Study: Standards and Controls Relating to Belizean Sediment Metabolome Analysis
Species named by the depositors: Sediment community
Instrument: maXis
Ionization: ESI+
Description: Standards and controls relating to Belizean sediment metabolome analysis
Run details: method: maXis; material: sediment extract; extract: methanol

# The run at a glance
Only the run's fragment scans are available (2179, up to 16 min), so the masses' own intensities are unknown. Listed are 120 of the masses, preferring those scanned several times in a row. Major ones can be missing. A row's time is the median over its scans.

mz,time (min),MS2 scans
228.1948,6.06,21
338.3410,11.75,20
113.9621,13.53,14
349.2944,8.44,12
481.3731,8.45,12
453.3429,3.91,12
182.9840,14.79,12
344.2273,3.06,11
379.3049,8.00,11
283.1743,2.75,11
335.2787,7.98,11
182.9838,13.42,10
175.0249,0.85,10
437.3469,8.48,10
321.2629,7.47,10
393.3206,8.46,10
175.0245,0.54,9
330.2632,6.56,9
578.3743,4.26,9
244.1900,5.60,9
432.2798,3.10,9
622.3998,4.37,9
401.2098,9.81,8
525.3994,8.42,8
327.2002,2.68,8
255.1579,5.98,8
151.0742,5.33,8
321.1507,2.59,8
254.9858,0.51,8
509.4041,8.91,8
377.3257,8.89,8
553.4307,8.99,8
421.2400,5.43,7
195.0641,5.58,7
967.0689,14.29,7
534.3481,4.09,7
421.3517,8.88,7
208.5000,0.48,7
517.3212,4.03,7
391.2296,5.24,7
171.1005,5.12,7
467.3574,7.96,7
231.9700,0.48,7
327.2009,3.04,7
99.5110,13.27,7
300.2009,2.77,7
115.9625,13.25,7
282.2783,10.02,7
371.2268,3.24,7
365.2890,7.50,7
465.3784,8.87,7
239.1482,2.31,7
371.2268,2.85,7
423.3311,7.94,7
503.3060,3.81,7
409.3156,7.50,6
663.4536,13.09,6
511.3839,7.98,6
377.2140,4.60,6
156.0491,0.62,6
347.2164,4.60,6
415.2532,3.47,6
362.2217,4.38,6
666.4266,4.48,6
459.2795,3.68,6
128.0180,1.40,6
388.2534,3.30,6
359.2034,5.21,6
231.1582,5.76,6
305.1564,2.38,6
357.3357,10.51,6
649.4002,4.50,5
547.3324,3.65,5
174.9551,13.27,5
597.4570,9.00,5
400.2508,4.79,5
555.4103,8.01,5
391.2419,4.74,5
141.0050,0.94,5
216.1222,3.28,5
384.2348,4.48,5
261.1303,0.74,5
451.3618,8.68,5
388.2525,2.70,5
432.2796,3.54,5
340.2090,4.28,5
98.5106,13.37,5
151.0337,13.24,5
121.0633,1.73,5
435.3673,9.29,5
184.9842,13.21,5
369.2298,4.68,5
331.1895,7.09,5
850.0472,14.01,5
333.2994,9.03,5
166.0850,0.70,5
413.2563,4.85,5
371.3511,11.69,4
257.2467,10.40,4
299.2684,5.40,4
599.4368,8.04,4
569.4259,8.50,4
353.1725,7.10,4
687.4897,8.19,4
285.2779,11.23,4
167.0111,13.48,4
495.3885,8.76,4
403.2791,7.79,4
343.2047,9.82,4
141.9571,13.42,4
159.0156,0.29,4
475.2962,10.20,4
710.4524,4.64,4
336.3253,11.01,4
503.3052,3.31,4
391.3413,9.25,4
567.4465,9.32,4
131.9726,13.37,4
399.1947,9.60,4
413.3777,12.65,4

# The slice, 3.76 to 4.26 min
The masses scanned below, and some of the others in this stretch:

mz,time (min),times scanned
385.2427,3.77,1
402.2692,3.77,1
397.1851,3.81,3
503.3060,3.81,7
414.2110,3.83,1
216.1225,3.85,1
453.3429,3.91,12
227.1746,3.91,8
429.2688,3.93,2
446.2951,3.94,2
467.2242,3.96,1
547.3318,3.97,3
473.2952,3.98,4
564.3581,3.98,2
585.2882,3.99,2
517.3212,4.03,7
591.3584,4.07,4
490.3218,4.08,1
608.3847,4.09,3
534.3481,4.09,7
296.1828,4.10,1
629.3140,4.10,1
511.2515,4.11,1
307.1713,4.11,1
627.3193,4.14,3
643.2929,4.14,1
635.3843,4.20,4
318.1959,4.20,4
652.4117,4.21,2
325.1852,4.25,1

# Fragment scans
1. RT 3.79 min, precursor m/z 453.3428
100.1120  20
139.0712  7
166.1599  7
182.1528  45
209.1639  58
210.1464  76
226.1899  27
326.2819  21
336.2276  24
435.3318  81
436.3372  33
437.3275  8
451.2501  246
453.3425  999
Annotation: Ion formula probably C24H45N4O4+. Confidence 0.80. Likely class: Lactams.
Assigned peaks: m/z 453.3425 C24H45N4O4+ precursor | m/z 435.3318 C24H43N4O3+ | m/z 326.2819 C23H36N+ | m/z 226.1899 C12H24N3O+ | m/z 210.1464 C10H18N4O+• | m/z 209.1639 C12H21N2O+ | m/z 182.1528 C11H20NO+ | m/z 100.1120 C6H14N+

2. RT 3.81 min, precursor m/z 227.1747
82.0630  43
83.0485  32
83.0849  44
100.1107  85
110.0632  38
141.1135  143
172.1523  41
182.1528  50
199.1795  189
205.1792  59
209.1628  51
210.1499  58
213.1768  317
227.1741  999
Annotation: Ion formula probably C12H23N2O2+. Possibly formed in the source. Confidence 0.78.
Assigned peaks: m/z 227.1741 C12H23N2O2+ precursor | m/z 209.1628 C12H21N2O+ | m/z 199.1795 C11H23N2O+ | m/z 182.1528 C11H20NO+ | m/z 100.1107 C6H14N+ | m/z 83.0849 C6H11+ | m/z 83.0485 C5H7O+

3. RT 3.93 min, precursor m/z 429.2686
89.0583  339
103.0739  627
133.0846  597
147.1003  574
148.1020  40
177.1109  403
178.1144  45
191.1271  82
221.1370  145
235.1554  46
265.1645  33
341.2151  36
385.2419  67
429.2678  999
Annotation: Ion formula C19H41O10+; adduct and structure open. Confidence 1.00. Likely class: Organooxygen compounds.
Assigned peaks: m/z 429.2678 C19H41O10+ precursor | m/z 385.2419 C17H37O9+ | m/z 341.2151 C15H33O8+ | m/z 221.1370 C10H21O5+ | m/z 191.1271 C9H19O4+ | m/z 177.1109 C8H17O4+ | m/z 147.1003 C7H15O3+ | m/z 133.0846 C6H13O3+ | m/z 103.0739 C5H11O2+ | m/z 89.0583 C4H9O2+

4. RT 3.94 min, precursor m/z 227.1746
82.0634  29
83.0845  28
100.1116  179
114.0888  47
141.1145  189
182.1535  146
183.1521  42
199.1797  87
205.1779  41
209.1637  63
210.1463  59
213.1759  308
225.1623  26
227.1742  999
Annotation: Ion formula probably C12H23N2O2+. Possibly formed in the source. Confidence 0.78.
Assigned peaks: m/z 227.1742 C12H23N2O2+ precursor | m/z 209.1637 C12H21N2O+ | m/z 199.1797 C11H23N2O+ | m/z 182.1535 C11H20NO+ | m/z 100.1116 C6H14N+ | m/z 83.0845 C6H11+

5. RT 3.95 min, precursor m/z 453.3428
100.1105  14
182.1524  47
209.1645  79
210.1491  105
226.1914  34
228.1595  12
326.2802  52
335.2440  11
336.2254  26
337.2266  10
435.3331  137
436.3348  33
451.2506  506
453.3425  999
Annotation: Ion formula probably C24H45N4O4+. Another ion of the same compound would help confirm this.

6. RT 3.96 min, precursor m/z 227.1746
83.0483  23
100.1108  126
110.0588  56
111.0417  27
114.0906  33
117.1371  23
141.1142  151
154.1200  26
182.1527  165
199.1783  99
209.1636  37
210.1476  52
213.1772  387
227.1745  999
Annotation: Ion formula C12H23N2O2+; adduct and structure open. Possibly formed in the source. Confidence 0.99.
Assigned peaks: m/z 227.1745 C12H23N2O2+ precursor | m/z 210.1476 C12H20NO2+ | m/z 209.1636 C12H21N2O+ | m/z 199.1783 C11H23N2O+ | m/z 182.1527 C11H20NO+ | m/z 117.1371 C6H17N2+ | m/z 114.0906 C6H12NO+ | m/z 110.0588 C6H8NO+ | m/z 100.1108 C6H14N+ | m/z 83.0483 C5H7O+

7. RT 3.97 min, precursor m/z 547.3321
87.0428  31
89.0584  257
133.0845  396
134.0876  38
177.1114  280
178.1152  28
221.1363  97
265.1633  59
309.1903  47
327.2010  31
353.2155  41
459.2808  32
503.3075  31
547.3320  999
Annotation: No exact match. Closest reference: decaethylene glycol, OCCOCCOCCOCCOCCOCCOCCOCCOCCOCCO ([M+H]+ 459.2800), shifted by +88.0524 (+C4H8O2). Likely C24H50O13, observed as [M+H]+. The formula is firmer than the structure.
Assigned peaks: m/z 547.3320 C24H51O13+ precursor | m/z 353.2155 C16H33O8+ | m/z 265.1633 C12H25O6+ | m/z 221.1363 C10H21O5+ | m/z 177.1114 C8H17O4+ | m/z 133.0845 C6H13O3+ | m/z 89.0584 C4H9O2+ | m/z 87.0428 C4H7O2+

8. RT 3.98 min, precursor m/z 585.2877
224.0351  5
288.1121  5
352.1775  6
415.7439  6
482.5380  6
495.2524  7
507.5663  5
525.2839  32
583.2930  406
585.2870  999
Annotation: Comes out with scan 7, and the two masses fit one molecule, C24H50O13, as [M+H]+ there and [M+K]+ here. That would make the ion C24H50KO13+.

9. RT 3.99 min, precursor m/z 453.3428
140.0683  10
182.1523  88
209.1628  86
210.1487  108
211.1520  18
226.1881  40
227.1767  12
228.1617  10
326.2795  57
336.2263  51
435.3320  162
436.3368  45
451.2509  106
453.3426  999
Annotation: Ion formula probably C24H45N4O4+.

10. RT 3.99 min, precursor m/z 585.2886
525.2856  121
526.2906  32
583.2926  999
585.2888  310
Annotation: Appears at about the same time as scan 7, and the two masses fit one molecule, C24H50O13, as [M+H]+ there and [M+K]+ here. So this ion is probably C24H50KO13+.

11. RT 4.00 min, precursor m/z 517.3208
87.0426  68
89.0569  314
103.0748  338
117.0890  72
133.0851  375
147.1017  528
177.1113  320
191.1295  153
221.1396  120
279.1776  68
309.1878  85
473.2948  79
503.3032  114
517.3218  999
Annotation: Fragments with one fitting formula: 133.0851 C6H13O3+, 103.0748 C5H11O2+.

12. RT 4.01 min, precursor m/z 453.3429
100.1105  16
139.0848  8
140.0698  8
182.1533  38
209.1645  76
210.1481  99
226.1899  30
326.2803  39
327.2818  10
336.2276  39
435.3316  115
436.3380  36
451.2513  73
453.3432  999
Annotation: Precursor loses H2O to 435.3316. Fragments with one fitting formula: 140.0698 C7H10NO2+.

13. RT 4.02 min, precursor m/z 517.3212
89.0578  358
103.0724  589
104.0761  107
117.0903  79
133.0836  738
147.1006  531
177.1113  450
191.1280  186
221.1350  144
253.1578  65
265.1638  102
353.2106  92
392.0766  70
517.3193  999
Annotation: Ion formula probably C23H49O12+. Another ion of the same compound would help confirm this.

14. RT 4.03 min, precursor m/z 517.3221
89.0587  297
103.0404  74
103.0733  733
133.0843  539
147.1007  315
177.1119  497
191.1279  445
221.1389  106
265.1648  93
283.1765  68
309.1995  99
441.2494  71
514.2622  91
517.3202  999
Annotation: Ion formula probably C23H49O12+. Another ion of the same compound would help confirm this.

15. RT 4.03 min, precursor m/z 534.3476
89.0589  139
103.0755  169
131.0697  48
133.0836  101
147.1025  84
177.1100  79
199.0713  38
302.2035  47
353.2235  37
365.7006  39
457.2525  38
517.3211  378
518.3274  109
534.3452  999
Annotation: Ion formula probably C23H52NO12+.

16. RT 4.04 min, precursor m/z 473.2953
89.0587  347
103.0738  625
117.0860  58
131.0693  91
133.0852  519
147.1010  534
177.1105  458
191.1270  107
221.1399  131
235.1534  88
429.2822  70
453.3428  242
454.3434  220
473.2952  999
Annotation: Fragments with one fitting formula: 147.1010 C7H15O3+, 133.0852 C6H13O3+, 131.0693 C6H11O3+, 89.0587 C4H9O2+.

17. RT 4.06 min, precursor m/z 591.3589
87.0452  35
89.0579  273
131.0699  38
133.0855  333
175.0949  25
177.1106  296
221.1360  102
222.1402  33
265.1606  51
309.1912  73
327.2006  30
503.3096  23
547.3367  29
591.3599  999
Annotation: Fragments with one fitting formula: 133.0855 C6H13O3+, 131.0699 C6H11O3+.

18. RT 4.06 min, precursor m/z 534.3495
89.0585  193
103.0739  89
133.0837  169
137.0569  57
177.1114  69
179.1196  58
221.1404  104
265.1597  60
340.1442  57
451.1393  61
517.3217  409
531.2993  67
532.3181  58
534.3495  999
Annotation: Precursor loses NH3 to 517.3217. Fragments with one fitting formula: 89.0585 C4H9O2+.

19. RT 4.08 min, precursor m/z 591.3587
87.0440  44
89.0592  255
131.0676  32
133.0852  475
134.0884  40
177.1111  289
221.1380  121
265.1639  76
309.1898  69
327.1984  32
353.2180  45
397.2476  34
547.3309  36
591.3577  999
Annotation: HO-PEG13-OH, OCCOCCOCCOCCOCCOCCOCCOCCOCCOCCOCCOCCOCCO; C26H54O14, [M+H]+. No standard was run. Confidence 0.92. Likely class: Organooxygen compounds.
Assigned peaks: m/z 591.3577 C26H55O14+ precursor | m/z 547.3309 C24H51O13+ | m/z 327.1984 C14H31O8+ | m/z 309.1898 C14H29O7+ | m/z 177.1111 C8H17O4+ | m/z 133.0852 C6H13O3+ | m/z 89.0592 C4H9O2+ | m/z 87.0440 C4H7O2+
Chance of each structure for C26H54O14 [M+H]+: HO-PEG13-OH, OCCOCCOCCOCCOCCOCCOCCOCCOCCOCCOCCOCCOCCO, p=92% | none of these, p=8%

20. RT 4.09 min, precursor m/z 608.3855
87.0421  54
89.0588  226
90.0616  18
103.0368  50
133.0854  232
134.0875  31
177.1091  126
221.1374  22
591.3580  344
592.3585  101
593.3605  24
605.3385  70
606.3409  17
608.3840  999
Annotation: Elutes with scan 19, and together they fit one molecule, C26H54O14, as [M+H]+ there and [M+NH4]+ here. The ion is then C26H58NO14+.

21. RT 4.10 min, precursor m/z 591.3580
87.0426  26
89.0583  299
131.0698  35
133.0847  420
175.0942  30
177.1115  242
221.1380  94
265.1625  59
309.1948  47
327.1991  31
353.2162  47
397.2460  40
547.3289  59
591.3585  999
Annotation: Candidate ion formulas, none certain: C27H51N4O10+, score 0.09. Fragments with one fitting formula: 131.0698 C6H11O3+.

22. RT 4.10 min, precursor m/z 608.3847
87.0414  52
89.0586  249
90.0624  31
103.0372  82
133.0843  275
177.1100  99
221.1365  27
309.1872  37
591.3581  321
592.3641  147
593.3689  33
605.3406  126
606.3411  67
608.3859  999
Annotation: Elutes with scan 19, and the two masses fit one molecule, C26H54O14, as [M+H]+ there and [M+NH4]+ here. Without that clue: Fragments with one fitting formula: 89.0586 C4H9O2+.

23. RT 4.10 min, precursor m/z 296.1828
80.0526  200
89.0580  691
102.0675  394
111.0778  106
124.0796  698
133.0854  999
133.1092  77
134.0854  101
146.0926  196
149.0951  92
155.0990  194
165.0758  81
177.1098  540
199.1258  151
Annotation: Fragments with one fitting formula: 149.0951 C10H13O+, 133.0854 C6H13O3+.

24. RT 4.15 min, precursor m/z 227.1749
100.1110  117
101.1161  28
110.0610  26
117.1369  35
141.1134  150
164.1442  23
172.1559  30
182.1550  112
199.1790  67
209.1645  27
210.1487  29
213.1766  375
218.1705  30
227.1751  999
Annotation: Ion formula probably C12H23N2O2+. The call may need more than this one scan.

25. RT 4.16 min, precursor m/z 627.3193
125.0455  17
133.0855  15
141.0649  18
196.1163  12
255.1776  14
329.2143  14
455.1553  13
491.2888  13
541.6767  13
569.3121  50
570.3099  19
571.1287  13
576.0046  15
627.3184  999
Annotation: Fragments with one fitting formula: 141.0649 C6H9N2O2+, 133.0855 C6H13O3+.

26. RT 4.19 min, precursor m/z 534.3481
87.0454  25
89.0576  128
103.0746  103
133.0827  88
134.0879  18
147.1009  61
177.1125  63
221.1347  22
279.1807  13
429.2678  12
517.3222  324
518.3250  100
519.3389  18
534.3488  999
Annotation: Fragments with one fitting formula: 147.1009 C7H15O3+, 103.0746 C5H11O2+.

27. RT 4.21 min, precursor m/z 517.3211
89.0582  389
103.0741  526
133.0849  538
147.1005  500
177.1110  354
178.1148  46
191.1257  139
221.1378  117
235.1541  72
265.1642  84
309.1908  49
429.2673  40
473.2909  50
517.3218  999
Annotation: Level 3: related to the [M+H]+ ion of decaethylene glycol, OCCOCCOCCOCCOCCOCCOCCOCCOCCOCCO, with +C3H6O (+58.0419 Da). Ion C23H49O12+, neutral C23H48O12. The link is tentative.
Assigned peaks: m/z 517.3218 C23H49O12+ precursor | m/z 473.2909 C21H45O11+ | m/z 429.2673 C19H41O10+ | m/z 221.1378 C10H21O5+ | m/z 191.1257 C9H19O4+ | m/z 177.1110 C8H17O4+ | m/z 147.1005 C7H15O3+ | m/z 133.0849 C6H13O3+ | m/z 89.0582 C4H9O2+

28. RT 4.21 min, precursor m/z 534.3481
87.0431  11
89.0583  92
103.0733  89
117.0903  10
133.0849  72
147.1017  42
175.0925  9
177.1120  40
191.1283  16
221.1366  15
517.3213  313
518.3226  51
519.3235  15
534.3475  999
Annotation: Elutes with scan 27, and together they fit one molecule, C23H48O12, as [M+H]+ there and [M+NH4]+ here. That would make the ion C23H52NO12+.

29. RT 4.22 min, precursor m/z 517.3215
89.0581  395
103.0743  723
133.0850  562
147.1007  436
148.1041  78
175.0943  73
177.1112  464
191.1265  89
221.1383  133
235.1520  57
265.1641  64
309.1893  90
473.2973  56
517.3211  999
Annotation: [M+H]+ of C23H48O12; best candidate, uncertain: COCCOCCOCCOCCOCCOCCOCCOCCOCCOCCOCCO. Confidence 0.66. Likely class: Organooxygen compounds.
Assigned peaks: m/z 517.3211 C23H49O12+ precursor | m/z 309.1893 C14H29O7+ | m/z 235.1520 C11H23O5+ | m/z 191.1265 C9H19O4+ | m/z 177.1112 C8H17O4+ | m/z 175.0943 C8H15O4+ | m/z 147.1007 C7H15O3+ | m/z 133.0850 C6H13O3+ | m/z 103.0743 C5H11O2+ | m/z 89.0581 C4H9O2+
Chance of each structure for C23H48O12 [M+H]+: COCCOCCOCCOCCOCCOCCOCCOCCOCCOCCOCCO, p=66% | none of these, p=34%

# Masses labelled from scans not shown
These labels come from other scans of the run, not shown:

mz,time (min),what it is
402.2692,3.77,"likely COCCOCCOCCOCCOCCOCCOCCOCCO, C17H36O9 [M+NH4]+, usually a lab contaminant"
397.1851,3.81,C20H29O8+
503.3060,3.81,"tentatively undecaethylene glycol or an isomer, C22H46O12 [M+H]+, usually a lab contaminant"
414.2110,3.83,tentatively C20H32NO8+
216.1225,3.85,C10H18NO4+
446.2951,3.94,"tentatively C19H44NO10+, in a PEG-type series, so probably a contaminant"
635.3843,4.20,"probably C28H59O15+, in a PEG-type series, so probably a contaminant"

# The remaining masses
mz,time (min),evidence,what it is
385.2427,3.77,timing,"probably [M+H]+ of the molecule that gives 402.2692 (likely COCCOCCOCCOCCOCCOCCOCCOCCO), usually a lab contaminant"
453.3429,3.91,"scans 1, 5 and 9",tentatively C24H45N4O4+
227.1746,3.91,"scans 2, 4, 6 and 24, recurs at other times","tentatively C12H23N2O2+ (perhaps background, or a peak's tail)"
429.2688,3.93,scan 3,"C19H41O10+, in a PEG-type series, so probably a contaminant"
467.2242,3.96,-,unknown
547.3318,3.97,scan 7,"probably C24H50O13 [M+H]+, in a PEG-type series, so probably a contaminant"
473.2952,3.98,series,"probably a PEG-type polymer or detergent, in a series 44.026 Da apart in neutral mass"
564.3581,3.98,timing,"probably [M+NH4]+ of the molecule that gives 547.3318 (C24H50O13), in a PEG-type series, so probably a contaminant"
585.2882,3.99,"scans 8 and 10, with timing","probably [M+K]+ of the molecule that gives 547.3318 (C24H50O13), in a PEG-type series, so probably a contaminant"
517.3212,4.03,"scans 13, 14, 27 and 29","tentatively COCCOCCOCCOCCOCCOCCOCCOCCOCCOCCOCCO, C23H48O12 [M+H]+, usually a lab contaminant"
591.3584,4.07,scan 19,"HO-PEG13-OH, C26H54O14 [M+H]+, usually a lab contaminant"
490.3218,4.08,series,"probably a PEG-type polymer or detergent, in a series 44.026 Da apart in neutral mass"
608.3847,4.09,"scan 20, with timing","probably [M+NH4]+ of the molecule that gives 591.3584 (HO-PEG13-OH), usually a lab contaminant"
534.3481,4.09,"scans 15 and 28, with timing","probably [M+NH4]+ of the molecule that gives 517.3212 (tentatively COCCOCCOCCOCCOCCOCCOCCOCCOCCOCCOCCO), usually a lab contaminant"
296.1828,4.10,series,"probably a PEG-type polymer or detergent, in a series 44.026 Da apart in neutral mass"
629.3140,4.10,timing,"probably [M+K]+ of the molecule that gives 591.3584 (HO-PEG13-OH), usually a lab contaminant"
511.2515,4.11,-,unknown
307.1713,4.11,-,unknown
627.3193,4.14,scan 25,unknown
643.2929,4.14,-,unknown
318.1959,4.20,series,"probably a PEG-type polymer or detergent, in a series 44.026 Da apart in neutral mass"
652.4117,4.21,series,"probably a PEG-type polymer or detergent, in a series 44.026 Da apart in neutral mass"
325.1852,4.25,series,"probably a PEG-type polymer or detergent, in a series 44.026 Da apart in neutral mass"

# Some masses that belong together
- At 3.77 min, 2 masses probably come from one molecule, likely COCCOCCOCCOCCOCCOCCOCCOCCO (C17H36O9), usually a lab contaminant: 402.2692 [M+NH4]+ and 385.2427 [M+H]+.
- At 3.97 min, 3 masses probably come from one molecule, C24H50O13, in a PEG-type series, so probably a contaminant: 547.3318 [M+H]+, 564.3581 [M+NH4]+ and 585.2882 [M+K]+.
- At 4.03 min, 2 masses probably come from one molecule, tentatively COCCOCCOCCOCCOCCOCCOCCOCCOCCOCCOCCO (C23H48O12), usually a lab contaminant: 517.3212 [M+H]+ and 534.3481 [M+NH4]+.
- At 4.07 min, 3 masses probably come from one molecule, HO-PEG13-OH (C26H54O14), usually a lab contaminant: 591.3584 [M+H]+, 608.3847 [M+NH4]+ and 629.3140 [M+K]+.